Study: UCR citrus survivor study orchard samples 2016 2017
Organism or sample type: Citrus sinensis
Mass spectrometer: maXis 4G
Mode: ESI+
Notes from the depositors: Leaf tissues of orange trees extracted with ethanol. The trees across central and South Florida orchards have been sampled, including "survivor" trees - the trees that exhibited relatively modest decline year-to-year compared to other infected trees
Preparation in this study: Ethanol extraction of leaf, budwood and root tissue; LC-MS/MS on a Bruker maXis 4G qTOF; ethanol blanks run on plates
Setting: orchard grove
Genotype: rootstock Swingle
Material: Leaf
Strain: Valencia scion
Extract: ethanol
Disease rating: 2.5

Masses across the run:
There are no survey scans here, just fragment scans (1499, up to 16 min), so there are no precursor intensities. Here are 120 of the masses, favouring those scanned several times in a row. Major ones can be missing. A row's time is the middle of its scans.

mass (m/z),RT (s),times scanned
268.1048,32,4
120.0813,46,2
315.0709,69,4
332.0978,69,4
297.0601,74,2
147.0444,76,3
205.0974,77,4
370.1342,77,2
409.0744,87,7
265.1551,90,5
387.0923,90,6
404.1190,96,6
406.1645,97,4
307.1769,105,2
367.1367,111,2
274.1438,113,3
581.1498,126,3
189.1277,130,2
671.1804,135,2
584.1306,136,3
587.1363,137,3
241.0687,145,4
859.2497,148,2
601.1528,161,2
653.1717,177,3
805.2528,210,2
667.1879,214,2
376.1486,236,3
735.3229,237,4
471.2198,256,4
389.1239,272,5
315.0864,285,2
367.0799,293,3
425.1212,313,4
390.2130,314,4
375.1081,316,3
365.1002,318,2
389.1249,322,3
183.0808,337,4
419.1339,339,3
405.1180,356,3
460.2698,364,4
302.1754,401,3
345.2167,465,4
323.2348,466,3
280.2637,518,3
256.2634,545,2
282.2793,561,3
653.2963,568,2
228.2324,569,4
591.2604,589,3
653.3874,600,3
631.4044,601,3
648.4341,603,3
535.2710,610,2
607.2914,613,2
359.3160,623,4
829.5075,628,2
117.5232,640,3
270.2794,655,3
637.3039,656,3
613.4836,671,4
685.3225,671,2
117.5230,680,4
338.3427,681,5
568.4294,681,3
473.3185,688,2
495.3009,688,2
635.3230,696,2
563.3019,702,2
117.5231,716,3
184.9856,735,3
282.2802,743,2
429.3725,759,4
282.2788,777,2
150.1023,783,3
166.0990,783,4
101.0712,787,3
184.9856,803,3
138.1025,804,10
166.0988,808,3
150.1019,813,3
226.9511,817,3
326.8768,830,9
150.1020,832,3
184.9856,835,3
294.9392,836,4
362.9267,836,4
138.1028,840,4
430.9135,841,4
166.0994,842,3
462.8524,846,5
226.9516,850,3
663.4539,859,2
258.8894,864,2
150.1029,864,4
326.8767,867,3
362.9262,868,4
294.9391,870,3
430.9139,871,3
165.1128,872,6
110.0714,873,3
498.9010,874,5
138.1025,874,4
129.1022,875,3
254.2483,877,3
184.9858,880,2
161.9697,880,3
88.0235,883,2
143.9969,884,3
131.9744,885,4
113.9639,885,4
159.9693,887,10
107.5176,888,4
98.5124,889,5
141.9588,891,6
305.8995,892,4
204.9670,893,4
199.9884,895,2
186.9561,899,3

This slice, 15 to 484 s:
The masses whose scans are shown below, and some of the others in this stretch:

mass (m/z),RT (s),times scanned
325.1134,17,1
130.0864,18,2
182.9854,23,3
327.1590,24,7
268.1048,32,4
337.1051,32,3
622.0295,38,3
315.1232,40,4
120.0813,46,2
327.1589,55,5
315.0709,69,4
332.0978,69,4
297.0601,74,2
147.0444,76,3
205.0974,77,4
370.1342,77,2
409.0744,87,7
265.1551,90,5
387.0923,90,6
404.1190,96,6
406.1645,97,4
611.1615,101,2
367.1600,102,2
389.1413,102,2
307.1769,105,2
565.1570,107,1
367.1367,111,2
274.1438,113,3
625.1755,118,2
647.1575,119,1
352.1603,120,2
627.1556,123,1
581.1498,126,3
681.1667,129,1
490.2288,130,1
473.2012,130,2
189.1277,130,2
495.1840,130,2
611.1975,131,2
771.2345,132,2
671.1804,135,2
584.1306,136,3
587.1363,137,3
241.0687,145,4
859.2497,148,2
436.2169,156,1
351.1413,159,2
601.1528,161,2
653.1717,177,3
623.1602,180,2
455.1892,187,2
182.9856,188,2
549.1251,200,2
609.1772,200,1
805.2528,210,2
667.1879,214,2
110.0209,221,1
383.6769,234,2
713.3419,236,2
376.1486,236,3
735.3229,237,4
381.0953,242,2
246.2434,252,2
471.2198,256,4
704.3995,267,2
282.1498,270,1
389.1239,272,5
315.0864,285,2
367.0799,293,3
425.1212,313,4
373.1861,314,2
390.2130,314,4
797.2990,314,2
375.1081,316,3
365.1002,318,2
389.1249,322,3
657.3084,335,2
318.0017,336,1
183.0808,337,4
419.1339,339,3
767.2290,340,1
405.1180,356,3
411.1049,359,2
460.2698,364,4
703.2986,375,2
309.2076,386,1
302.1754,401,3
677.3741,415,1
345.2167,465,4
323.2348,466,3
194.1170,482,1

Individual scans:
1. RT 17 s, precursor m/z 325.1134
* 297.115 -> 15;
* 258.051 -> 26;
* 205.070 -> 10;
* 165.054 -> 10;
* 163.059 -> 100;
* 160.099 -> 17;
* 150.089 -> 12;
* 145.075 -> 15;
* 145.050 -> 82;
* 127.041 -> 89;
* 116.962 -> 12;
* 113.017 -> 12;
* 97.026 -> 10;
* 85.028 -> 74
The ion is C12H21O10+. (p = 0.99).
Peaks:
85.028: C4H5O2+
145.050: C6H9O4+ loss of C6H12O6
163.059: C6H11O5+ loss of C6H10O5
165.054: C9H9O3+
205.070: C8H13O6+ loss of C4H8O4
297.115: C11H21O9+ loss of CO

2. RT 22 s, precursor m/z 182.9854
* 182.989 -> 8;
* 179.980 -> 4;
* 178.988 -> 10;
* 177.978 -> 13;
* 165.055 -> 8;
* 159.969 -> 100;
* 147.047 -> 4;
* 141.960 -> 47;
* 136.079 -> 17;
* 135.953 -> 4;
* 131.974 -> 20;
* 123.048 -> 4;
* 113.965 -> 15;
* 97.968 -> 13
Likely inorganic or metal-containing ion. (p = 0.80)

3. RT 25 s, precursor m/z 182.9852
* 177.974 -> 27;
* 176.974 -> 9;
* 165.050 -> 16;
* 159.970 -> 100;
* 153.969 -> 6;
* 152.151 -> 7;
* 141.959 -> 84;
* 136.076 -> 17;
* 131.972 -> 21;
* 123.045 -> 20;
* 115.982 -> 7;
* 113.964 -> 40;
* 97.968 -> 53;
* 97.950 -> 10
Likely inorganic or metal-containing ion. (p = 0.80)

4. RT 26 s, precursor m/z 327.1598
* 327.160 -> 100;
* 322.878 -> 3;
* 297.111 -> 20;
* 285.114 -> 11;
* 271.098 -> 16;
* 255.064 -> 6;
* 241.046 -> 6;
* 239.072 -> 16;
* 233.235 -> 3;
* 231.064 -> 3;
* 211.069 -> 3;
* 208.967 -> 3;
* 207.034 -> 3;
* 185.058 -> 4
Likely formula C20H22O4 ([M+H]+, ion C20H23O4+). This scan alone may not settle the call. (p = 0.74).
Possible structures for C20H22O4 [M+H]+ (probability):
0.37 Dentatin, C=CC(C)(C)c1c2c(c(OC)c3ccc(=O)oc13)C=CC(C)(C)O2
0.11 C=CC(C)(C)c1c(OC)c2c(c3ccc(=O)oc13)OC(C)(C)C=C2
0.52 not listed
Peaks:
231.064: C13H11O4+ loss of C7H12
255.064: C15H11O4+ loss of C5H12
271.098: C16H15O4+ loss of C4H8
285.114: C17H17O4+ loss of C3H6
297.111: C18H17O4+ loss of C2H6
327.160: precursor

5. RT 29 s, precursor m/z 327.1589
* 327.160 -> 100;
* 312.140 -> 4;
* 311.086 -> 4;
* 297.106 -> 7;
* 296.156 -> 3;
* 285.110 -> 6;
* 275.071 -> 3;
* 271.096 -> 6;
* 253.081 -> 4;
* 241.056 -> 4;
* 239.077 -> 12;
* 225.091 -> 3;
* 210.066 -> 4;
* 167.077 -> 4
Best ion formula, uncertain: C20H23O4+.

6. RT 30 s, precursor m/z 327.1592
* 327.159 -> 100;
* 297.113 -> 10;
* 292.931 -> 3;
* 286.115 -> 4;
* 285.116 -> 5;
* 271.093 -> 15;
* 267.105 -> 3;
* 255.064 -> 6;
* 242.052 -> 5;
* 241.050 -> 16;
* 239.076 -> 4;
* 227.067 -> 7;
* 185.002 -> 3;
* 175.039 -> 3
The ion is C20H23O4+.

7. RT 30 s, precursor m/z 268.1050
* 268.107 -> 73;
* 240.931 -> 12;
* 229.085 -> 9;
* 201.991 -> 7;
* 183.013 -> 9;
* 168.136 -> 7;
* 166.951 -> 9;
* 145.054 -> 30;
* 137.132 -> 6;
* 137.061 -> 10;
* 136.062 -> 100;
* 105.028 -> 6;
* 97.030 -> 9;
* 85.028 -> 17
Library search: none. No formula scored well. Losses from the precursor: C5H8O4 to 136.062. Low-mass fragments fit 97.030 C5H5O2+, 85.028 C4H5O2+.

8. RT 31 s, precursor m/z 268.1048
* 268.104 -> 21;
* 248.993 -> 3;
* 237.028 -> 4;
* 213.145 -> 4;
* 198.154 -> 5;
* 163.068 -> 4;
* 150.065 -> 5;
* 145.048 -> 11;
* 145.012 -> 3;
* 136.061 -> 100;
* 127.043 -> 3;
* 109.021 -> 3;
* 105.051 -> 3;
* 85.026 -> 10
Likely formula C10H13N5O4 ([M+H]+, ion C10H14N5O4+). This scan alone may not settle the call. (p = 0.80).
Possible structures for C10H13N5O4 [M+H]+ (probability):
0.21 Adenosine, Nc1ncnc2c1ncn2C1OC(CO)C(O)C1O
0.06 2-(hydroxymethyl)-5-(2-imino-1H-purin-9-yl)oxolane-3,4-diol, N=c1nc2c(c[nH]1)ncn2C1OC(CO)C(O)C1O
0.03 2-(6-aminopurin-9-yl)-2-(hydroxymethyl)oxolane-3,4-diol, Nc1ncnc2c1ncn2C1(CO)OCC(O)C1O
0.70 not listed
Peaks:
136.061: C5H6N5+ loss of C5H8O4
150.065: C7H8N3O+ loss of C3H6N2O3
268.104: precursor

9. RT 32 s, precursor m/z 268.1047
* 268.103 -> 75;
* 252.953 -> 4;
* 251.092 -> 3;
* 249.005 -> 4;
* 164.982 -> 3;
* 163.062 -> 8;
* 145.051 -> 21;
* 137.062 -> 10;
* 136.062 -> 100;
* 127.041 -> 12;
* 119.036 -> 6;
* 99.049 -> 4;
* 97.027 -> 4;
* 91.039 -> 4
Likely formula C10H13N5O4 ([M+H]+, ion C10H14N5O4+). (p = 0.88).
Possible structures for C10H13N5O4 [M+H]+ (probability):
0.21 Adenosine, Nc1ncnc2c1ncn2C1OC(CO)C(O)C1O
0.79 not listed
Peaks:
119.036: C5H3N4+ loss of C5H11NO4
136.062: C5H6N5+ loss of C5H8O4
145.051: C7H5N4+ loss of C3H9NO4
163.062: C7H7N4O+ loss of C3H7NO3
268.103: precursor

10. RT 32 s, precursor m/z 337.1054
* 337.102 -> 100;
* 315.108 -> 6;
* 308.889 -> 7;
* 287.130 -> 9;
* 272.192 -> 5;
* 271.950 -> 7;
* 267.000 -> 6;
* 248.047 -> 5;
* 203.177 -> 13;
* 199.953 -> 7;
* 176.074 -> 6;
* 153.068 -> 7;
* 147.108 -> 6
Best ion formula, uncertain: C18H18NaO5+. Another ion of the same compound would help confirm this.

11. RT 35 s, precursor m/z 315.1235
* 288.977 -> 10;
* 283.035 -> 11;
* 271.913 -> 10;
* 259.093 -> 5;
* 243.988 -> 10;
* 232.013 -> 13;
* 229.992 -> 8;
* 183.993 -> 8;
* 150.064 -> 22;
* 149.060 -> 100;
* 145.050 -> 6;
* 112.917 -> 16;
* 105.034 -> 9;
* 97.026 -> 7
Tentatively Diethylene glycol dibenzoate, O=C(OCCOCCOC(=O)c1ccccc1)c1ccccc1 (C18H18O5, [M+H]+). (p = 0.56).
Possible structures for C18H18O5 [M+H]+ (probability):
0.56 Diethylene glycol dibenzoate, O=C(OCCOCCOC(=O)c1ccccc1)c1ccccc1
0.44 not listed
Peaks:
105.034: C7H5O+
145.050: C6H9O4+ loss of C12H10O
149.060: C9H9O2+ loss of C9H10O3

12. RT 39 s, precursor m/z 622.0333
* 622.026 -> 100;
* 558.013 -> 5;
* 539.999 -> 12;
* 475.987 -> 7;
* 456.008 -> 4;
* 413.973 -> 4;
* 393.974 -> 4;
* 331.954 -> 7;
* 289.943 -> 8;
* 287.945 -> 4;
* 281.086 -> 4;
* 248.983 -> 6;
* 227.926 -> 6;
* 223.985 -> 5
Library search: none. No formula scored well. Losses from the precursor: CH2O2 + H2O to 558.013.

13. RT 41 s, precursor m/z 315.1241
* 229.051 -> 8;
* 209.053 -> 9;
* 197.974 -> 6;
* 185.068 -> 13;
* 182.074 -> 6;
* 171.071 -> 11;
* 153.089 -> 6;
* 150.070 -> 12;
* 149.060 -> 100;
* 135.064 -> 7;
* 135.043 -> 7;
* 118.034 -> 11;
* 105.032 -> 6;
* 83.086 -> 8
Best ion formula, uncertain: C18H19O5+. This scan alone may not settle the call. (p = 0.79).
Possible structures for C18H18O5 [M+H]+ (probability):
0.10 Diethylene glycol dibenzoate, O=C(OCCOCCOC(=O)c1ccccc1)c1ccccc1
0.90 not listed
Peaks:
83.086: C6H11+
105.032: C7H5O+
135.043: C8H7O2+ loss of C10H12O3
135.064: C5H11O4+ loss of C13H8O
149.060: C9H9O2+ loss of C9H10O3
229.051: C13H9O4+ loss of C5H10O

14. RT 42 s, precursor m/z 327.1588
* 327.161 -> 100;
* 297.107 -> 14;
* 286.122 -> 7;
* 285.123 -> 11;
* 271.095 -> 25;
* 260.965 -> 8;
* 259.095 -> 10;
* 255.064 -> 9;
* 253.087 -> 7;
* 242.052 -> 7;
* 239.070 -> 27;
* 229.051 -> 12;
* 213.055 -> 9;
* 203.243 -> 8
Likely formula C20H22O4 ([M+H]+, ion C20H23O4+).

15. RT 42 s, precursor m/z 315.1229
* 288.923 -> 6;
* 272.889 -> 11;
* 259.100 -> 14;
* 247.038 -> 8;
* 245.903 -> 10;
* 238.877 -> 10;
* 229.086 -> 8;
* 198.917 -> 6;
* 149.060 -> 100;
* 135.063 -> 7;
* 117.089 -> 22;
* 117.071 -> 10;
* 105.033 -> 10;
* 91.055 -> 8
Likely formula C18H18O5 ([M+H]+, ion C18H19O5+). (p = 0.81).
Possible structures for C18H18O5 [M+H]+ (probability):
0.39 Diethylene glycol dibenzoate, O=C(OCCOCCOC(=O)c1ccccc1)c1ccccc1
0.61 not listed
Peaks:
91.055: C7H7+
105.033: C7H5O+
117.071: C9H9+ loss of C9H10O5
149.060: C9H9O2+ loss of C9H10O3
229.086: C14H13O3+ loss of C4H6O2

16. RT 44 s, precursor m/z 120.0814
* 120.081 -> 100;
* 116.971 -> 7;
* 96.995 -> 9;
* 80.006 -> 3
Best ion formula, uncertain: C8H10N+. This scan alone may not settle the call.

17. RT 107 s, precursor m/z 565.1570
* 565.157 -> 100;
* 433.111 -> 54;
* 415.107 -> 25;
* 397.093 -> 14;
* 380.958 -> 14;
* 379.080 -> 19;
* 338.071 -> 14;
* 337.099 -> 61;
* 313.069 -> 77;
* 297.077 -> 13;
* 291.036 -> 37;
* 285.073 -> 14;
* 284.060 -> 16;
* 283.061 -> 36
Likely formula C26H28O14 ([M+H]+, ion C26H29O14+). (p = 0.98).
Peaks:
283.061: C16H11O5+
285.073: C16H13O5+
291.036: C10H11O10+
297.077: C17H13O5+
313.069: C17H13O6+
397.093: C21H17O8+ loss of C5H12O6
415.107: C14H23O14+ loss of C12H6
433.111: C21H21O10+ loss of C5H8O4
565.157: precursor

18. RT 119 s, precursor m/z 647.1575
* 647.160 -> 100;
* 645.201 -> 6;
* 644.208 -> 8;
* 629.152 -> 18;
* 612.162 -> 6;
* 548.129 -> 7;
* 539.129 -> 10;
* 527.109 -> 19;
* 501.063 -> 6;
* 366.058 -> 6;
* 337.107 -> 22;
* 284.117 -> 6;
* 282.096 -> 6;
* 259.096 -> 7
The ion is C28H32NaO16+. (p = 0.91).
Peaks:
259.096: C15H15O4+
501.063: C21H18NaO13+ loss of C7H14O3
629.152: C28H30NaO15+ loss of H2O
647.160: precursor

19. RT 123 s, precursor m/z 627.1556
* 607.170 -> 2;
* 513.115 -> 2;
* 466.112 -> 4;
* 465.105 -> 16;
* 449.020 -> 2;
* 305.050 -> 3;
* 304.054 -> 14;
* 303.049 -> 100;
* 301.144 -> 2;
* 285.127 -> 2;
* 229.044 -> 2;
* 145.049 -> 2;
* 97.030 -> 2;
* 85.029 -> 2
Likely formula C27H30O17 ([M+H]+, ion C27H31O17+). (p = 0.92). Likely class: Flavonoids.
Possible structures for C27H30O17 [M+H]+ (probability):
0.24 q-Gal-glu, O=c1c(OC2OC(CO)C(O)C(O)C2O)c(-c2ccc(O)c(O)c2)oc2cc(OC3OC(CO)C(O)C(O)C3O)cc(O)c12
0.07 Quercetin 3-gentiobioside, O=c1c(OC2OC(COC3OC(CO)C(O)C(O)C3O)C(O)C(O)C2O)c(-c2ccc(O)c(O)c2)oc2cc(O)cc(O)c12
0.07 Quercetin 3-O-sophoroside, O=c1c(OC2OC(CO)C(O)C(O)C2OC2OC(CO)C(O)C(O)C2O)c(-c2ccc(O)c(O)c2)oc2cc(O)cc(O)c12
0.04 Quercetin-3,4'-O-di-beta-glucoside, O=c1c(OC2OC(CO)C(O)C(O)C2O)c(-c2ccc(OC3OC(CO)C(O)C(O)C3O)c(O)c2)oc2cc(O)cc(O)c12
0.04 Quercetin 3-beta-laminaribioside, O=c1c(OC2OC(CO)C(O)C(OC3OC(CO)C(O)C(O)C3O)C2O)c(-c2ccc(O)c(O)c2)oc2cc(O)cc(O)c12
0.54 not listed
Peaks:
303.049: C15H11O7+
465.105: C21H21O12+ loss of C6H10O5

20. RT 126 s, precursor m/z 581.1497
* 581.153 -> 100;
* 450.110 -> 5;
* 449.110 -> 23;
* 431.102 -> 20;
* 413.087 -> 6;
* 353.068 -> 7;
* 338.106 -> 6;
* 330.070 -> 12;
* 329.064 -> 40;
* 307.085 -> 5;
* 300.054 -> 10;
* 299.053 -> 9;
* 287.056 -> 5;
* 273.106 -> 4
The ion is C26H29O15+. (p = 1.00).
Peaks:
287.056: C15H11O6+
299.053: C16H11O6+
307.085: C8H19O12+
329.064: C17H13O7+
353.068: C19H13O7+
413.087: C21H17O9+ loss of C5H12O6
431.102: C14H23O15+ loss of C12H6
449.110: C21H21O11+ loss of C5H8O4
581.153: precursor

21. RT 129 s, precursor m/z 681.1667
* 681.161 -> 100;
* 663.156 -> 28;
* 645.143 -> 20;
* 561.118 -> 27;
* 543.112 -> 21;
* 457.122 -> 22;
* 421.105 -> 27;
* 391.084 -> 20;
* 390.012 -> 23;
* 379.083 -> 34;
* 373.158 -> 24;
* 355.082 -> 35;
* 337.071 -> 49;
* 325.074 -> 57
Likely formula C30H32O18 ([M+H]+, ion C30H33O18+). (p = 0.98).
Possible structures for C30H32O18 [M+H]+ (probability):
0.07 O=C(O)CC(=O)OCC1OC(c2c(O)c(C3OC(CO)C(O)C(O)C3O)c3oc(-c4ccc(O)cc4)cc(=O)c3c2O)C(O)C(O)C1O (in silico)
0.05 O=C(O)CC(=O)OCC1OC(c2c(O)c(C3OC(CO)C(O)C(O)C3O)c(O)c3c(=O)cc(-c4ccc(O)cc4)oc23)C(O)C(O)C1O (in silico)
0.05 O=C(O)CC(=O)OC1C(CO)OC(c2c(O)c(C3OC(CO)C(O)C(O)C3O)c3oc(-c4ccc(O)cc4)cc(=O)c3c2O)C(O)C1O
0.83 not listed
Peaks:
325.074: C11H17O11+
337.071: C19H13O6+
355.082: C19H15O7+
379.083: C21H15O7+
421.105: C27H17O5+
457.122: C16H25O15+
543.112: C26H23O13+ loss of C4H10O5
561.118: C26H25O14+ loss of C4H8O4
645.143: C30H29O16+ loss of 2 H2O
663.156: C30H31O17+ loss of H2O
681.161: precursor

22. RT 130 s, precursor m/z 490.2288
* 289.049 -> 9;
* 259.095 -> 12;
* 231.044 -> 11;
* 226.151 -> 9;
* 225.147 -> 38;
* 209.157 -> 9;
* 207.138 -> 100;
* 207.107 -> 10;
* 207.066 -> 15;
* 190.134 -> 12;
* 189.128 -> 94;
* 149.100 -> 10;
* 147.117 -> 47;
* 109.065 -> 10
Likely formula C22H32O11 ([M+NH4]+, ion C22H36NO11+). (p = 0.95).
Peaks:
109.065: C7H9O+
147.117: C11H15+
189.128: C13H17O+
207.066: C11H11O4+
207.138: C13H19O2+
225.147: C13H21O3+
259.095: C15H15O4+

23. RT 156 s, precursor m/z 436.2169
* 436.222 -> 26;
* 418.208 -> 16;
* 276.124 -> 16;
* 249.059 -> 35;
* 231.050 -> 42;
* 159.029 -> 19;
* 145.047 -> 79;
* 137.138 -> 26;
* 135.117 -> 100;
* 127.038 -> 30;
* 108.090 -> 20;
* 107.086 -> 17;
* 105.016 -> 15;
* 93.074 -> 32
The ion is C19H34NO10+. (p = 0.98).
Possible structures for C19H30O10 [M+NH4]+ (probability):
0.10 CC(C)C1=C(OC2OC(COC(=O)CC(=O)O)C(O)C(O)C2O)CC(C)(O)CC1
0.06 CC(C)C1=CC(OC2OC(COC(=O)CC(=O)O)C(O)C(O)C2O)C(C)(O)CC1
0.84 not listed
Peaks:
107.086: C8H11+
127.038: C6H7O3+
135.117: C10H15+
159.029: C6H7O5+
231.050: C9H11O7+
249.059: C9H13O8+ loss of C10H21NO2
418.208: C19H32NO9+ loss of H2O
436.222: precursor

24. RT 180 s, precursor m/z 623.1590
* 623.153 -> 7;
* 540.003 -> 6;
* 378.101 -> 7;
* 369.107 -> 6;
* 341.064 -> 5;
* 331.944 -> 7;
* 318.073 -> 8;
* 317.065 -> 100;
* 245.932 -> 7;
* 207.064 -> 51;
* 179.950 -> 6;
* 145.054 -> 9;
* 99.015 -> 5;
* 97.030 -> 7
The ion is C28H31O16+. (p = 0.92).
Peaks:
207.064: C11H11O4+
317.065: C16H13O7+
341.064: C18H13O7+
623.153: precursor

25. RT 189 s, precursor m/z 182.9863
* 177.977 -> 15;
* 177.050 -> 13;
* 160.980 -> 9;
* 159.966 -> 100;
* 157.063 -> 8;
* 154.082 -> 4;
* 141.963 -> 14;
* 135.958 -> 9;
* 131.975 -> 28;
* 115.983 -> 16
Likely inorganic or metal-containing ion. (p = 0.80)

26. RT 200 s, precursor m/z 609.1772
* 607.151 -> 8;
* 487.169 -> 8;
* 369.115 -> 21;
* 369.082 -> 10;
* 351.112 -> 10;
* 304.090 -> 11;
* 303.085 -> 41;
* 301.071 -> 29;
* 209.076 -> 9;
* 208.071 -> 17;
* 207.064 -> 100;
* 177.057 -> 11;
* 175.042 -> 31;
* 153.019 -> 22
The ion is C28H33O15+. This scan alone may not settle the call. (p = 0.93).
Peaks:
153.019: C7H5O4+
207.064: C11H11O4+
301.071: C16H13O6+
303.085: C16H15O6+
351.112: C10H23O13+
369.082: C16H17O10+
369.115: C17H21O9+

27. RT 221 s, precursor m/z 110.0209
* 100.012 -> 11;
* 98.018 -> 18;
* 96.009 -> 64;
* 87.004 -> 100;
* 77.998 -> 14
Likely inorganic or metal-containing ion. This scan alone may not settle the call. (p = 0.90)

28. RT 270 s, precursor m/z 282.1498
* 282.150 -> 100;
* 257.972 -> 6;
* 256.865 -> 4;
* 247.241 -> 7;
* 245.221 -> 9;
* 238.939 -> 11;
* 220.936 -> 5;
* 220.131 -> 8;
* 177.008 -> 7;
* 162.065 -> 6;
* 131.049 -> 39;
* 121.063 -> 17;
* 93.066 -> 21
The ion is C18H20NO2+. This scan alone may not settle the call.

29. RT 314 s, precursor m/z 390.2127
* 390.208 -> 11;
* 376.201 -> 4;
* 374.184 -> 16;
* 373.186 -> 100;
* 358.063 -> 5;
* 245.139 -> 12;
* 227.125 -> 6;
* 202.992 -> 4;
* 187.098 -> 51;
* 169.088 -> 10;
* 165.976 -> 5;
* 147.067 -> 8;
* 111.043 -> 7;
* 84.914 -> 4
The ion is C18H32NO8+. (p = 0.99).
Peaks:
111.043: C6H7O2+
187.098: C9H15O4+
245.139: C12H21O5+ loss of C6H11NO3
373.186: C18H29O8+ loss of NH3
374.184: C17H28NO8+ loss of CH4
390.208: precursor

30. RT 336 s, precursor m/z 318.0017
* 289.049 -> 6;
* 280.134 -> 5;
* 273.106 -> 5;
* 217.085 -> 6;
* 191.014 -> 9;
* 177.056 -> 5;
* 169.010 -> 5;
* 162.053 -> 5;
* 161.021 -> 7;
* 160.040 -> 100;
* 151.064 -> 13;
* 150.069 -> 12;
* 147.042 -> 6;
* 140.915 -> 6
The ion is C11H13NO4PS2+.

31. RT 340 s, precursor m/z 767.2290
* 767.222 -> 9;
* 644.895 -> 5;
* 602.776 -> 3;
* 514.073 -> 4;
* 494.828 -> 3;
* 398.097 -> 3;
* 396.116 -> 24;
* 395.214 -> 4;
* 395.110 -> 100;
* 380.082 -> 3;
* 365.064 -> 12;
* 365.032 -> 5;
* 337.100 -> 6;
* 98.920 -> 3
The ion is C40H40NaO14+. (p = 0.93)

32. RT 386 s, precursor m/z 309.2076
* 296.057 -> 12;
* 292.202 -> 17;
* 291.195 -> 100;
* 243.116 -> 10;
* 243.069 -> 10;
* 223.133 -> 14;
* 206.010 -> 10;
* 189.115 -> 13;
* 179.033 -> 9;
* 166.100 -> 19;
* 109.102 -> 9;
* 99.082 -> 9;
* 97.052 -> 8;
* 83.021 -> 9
Best ion formula, uncertain: C18H29O4+. (p = 0.58).
Peaks:
109.102: C8H13+
223.133: C13H19O3+ loss of C5H10O
291.195: C18H27O3+ loss of H2O

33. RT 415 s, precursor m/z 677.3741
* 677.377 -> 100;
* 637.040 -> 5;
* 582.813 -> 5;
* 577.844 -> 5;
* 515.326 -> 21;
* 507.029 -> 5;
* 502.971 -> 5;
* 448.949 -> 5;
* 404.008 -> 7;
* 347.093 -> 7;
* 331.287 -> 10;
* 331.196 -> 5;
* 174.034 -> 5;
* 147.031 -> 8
Best ion formula, uncertain: C31H58NaO14+. Another ion of the same compound would help confirm this.

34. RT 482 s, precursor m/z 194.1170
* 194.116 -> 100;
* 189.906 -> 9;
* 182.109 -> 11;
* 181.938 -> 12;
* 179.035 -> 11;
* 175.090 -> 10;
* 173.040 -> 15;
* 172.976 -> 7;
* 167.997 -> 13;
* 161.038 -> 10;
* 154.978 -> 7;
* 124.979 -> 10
Best ion formula, uncertain: C11H16NO2+.

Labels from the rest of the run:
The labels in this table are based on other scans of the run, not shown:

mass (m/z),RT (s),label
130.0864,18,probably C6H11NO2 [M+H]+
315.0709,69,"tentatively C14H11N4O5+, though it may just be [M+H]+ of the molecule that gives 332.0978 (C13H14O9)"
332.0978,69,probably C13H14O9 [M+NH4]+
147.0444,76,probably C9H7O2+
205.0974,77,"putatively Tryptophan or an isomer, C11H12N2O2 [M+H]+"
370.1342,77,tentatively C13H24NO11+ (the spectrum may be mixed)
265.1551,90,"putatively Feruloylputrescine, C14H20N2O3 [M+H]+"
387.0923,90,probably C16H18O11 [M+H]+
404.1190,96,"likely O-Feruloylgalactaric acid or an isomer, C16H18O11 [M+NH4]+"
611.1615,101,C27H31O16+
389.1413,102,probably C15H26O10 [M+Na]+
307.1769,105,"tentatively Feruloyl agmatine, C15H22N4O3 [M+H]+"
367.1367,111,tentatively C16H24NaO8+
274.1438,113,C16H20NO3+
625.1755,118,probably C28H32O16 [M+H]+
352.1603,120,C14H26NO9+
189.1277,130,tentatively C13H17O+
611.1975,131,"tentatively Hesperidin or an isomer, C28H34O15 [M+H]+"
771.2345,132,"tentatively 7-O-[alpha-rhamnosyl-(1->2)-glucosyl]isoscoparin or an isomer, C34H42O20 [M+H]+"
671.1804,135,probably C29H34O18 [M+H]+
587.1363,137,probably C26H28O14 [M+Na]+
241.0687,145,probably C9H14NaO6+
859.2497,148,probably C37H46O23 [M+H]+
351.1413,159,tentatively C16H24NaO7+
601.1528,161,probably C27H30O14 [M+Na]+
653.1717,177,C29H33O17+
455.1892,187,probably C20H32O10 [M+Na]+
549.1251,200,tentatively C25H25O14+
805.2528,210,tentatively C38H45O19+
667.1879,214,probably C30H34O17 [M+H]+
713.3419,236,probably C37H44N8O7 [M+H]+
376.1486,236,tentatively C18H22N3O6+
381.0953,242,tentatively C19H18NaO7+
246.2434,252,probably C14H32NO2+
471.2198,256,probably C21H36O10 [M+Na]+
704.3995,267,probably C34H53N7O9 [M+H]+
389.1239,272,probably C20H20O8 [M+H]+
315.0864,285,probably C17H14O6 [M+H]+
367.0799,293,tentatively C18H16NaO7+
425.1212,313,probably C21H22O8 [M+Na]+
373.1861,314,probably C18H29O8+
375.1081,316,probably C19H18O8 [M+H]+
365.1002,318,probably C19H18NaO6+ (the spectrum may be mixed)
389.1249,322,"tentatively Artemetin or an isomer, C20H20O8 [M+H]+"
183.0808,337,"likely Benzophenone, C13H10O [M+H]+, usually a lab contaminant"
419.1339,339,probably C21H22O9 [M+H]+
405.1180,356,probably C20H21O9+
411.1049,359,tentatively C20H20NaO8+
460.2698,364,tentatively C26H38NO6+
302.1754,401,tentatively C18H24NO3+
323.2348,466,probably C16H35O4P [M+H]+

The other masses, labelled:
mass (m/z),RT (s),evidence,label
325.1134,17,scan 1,C12H21O10+
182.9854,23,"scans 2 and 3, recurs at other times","probably an inorganic or metal-containing ion (perhaps background, or a peak's tail)"
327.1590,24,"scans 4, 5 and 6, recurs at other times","probably C20H22O4 [M+H]+ (perhaps background, or a peak's tail)"
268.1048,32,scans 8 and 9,probably C10H13N5O4 [M+H]+
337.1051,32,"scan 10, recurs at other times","tentatively C18H18NaO5+ (perhaps background, or a peak's tail)"
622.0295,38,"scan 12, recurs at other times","unassigned (perhaps background, or a peak's tail)"
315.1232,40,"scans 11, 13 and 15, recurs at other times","tentatively Diethylene glycol dibenzoate, C18H18O5 [M+H]+, usually a lab contaminant (perhaps background, or a peak's tail)"
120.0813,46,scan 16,tentatively C8H10N+
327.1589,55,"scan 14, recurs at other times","probably C20H22O4 [M+H]+ (perhaps background, or a peak's tail)"
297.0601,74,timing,probably [M+H-H2O]+ of the molecule that gives 332.0978 (C13H14O9)
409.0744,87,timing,probably [M+Na]+ of the molecule that gives 387.0923 (C16H18O11)
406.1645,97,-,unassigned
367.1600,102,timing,probably [M+H]+ of the molecule that gives 389.1413 (C15H26O10)
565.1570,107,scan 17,probably C26H28O14 [M+H]+
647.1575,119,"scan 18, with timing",probably [M+Na]+ of the molecule that gives 625.1755 (C28H32O16)
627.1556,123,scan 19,probably C27H30O17 [M+H]+
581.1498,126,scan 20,C26H29O15+
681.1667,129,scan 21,probably C30H32O18 [M+H]+
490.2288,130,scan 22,probably C22H32O11 [M+NH4]+
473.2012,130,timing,probably [M+H]+ of the molecule that gives 490.2288 (C22H32O11)
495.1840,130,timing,probably [M+Na]+ of the molecule that gives 490.2288 (C22H32O11)
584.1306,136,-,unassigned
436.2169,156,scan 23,C19H34NO10+
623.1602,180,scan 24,C28H31O16+
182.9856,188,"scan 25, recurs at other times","probably an inorganic or metal-containing ion (perhaps background, or a peak's tail)"
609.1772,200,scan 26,probably C28H33O15+
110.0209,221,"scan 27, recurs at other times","probably an inorganic or metal-containing ion (perhaps background, or a peak's tail)"
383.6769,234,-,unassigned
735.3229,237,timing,probably [M+Na]+ of the molecule that gives 713.3419 (C37H44N8O7)
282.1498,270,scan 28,probably C18H20NO2+
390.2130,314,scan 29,C18H32NO8+
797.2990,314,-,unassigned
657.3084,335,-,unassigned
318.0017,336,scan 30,probably C11H13NO4PS2+
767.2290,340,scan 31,C40H40NaO14+
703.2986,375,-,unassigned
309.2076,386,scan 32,tentatively C18H29O4+
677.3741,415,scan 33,tentatively C31H58NaO14+
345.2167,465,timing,probably [M+Na]+ of the molecule that gives 323.2348 (C16H35O4P)
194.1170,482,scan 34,tentatively C11H16NO2+

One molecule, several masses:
- At 69 s, 2 masses probably come from one molecule, C13H14O9: 332.0978 [M+NH4]+ and 297.0601 [M+H-H2O]+.
- At 90 s, 2 masses probably come from one molecule, C16H18O11: 387.0923 [M+H]+ and 409.0744 [M+Na]+.
- At 102 s, 2 masses probably come from one molecule, C15H26O10: 389.1413 [M+Na]+ and 367.1600 [M+H]+.
- At 118 s, 2 masses probably come from one molecule, C28H32O16: 625.1755 [M+H]+ and 647.1575 [M+Na]+.
- At 130 s, 3 masses probably come from one molecule, C22H32O11: 490.2288 [M+NH4]+, 473.2012 [M+H]+ and 495.1840 [M+Na]+.
- At 236 s, 2 masses probably come from one molecule, C37H44N8O7: 713.3419 [M+H]+ and 735.3229 [M+Na]+.
- At 466 s, 2 masses probably come from one molecule, C16H35O4P: 323.2348 [M+H]+ and 345.2167 [M+Na]+.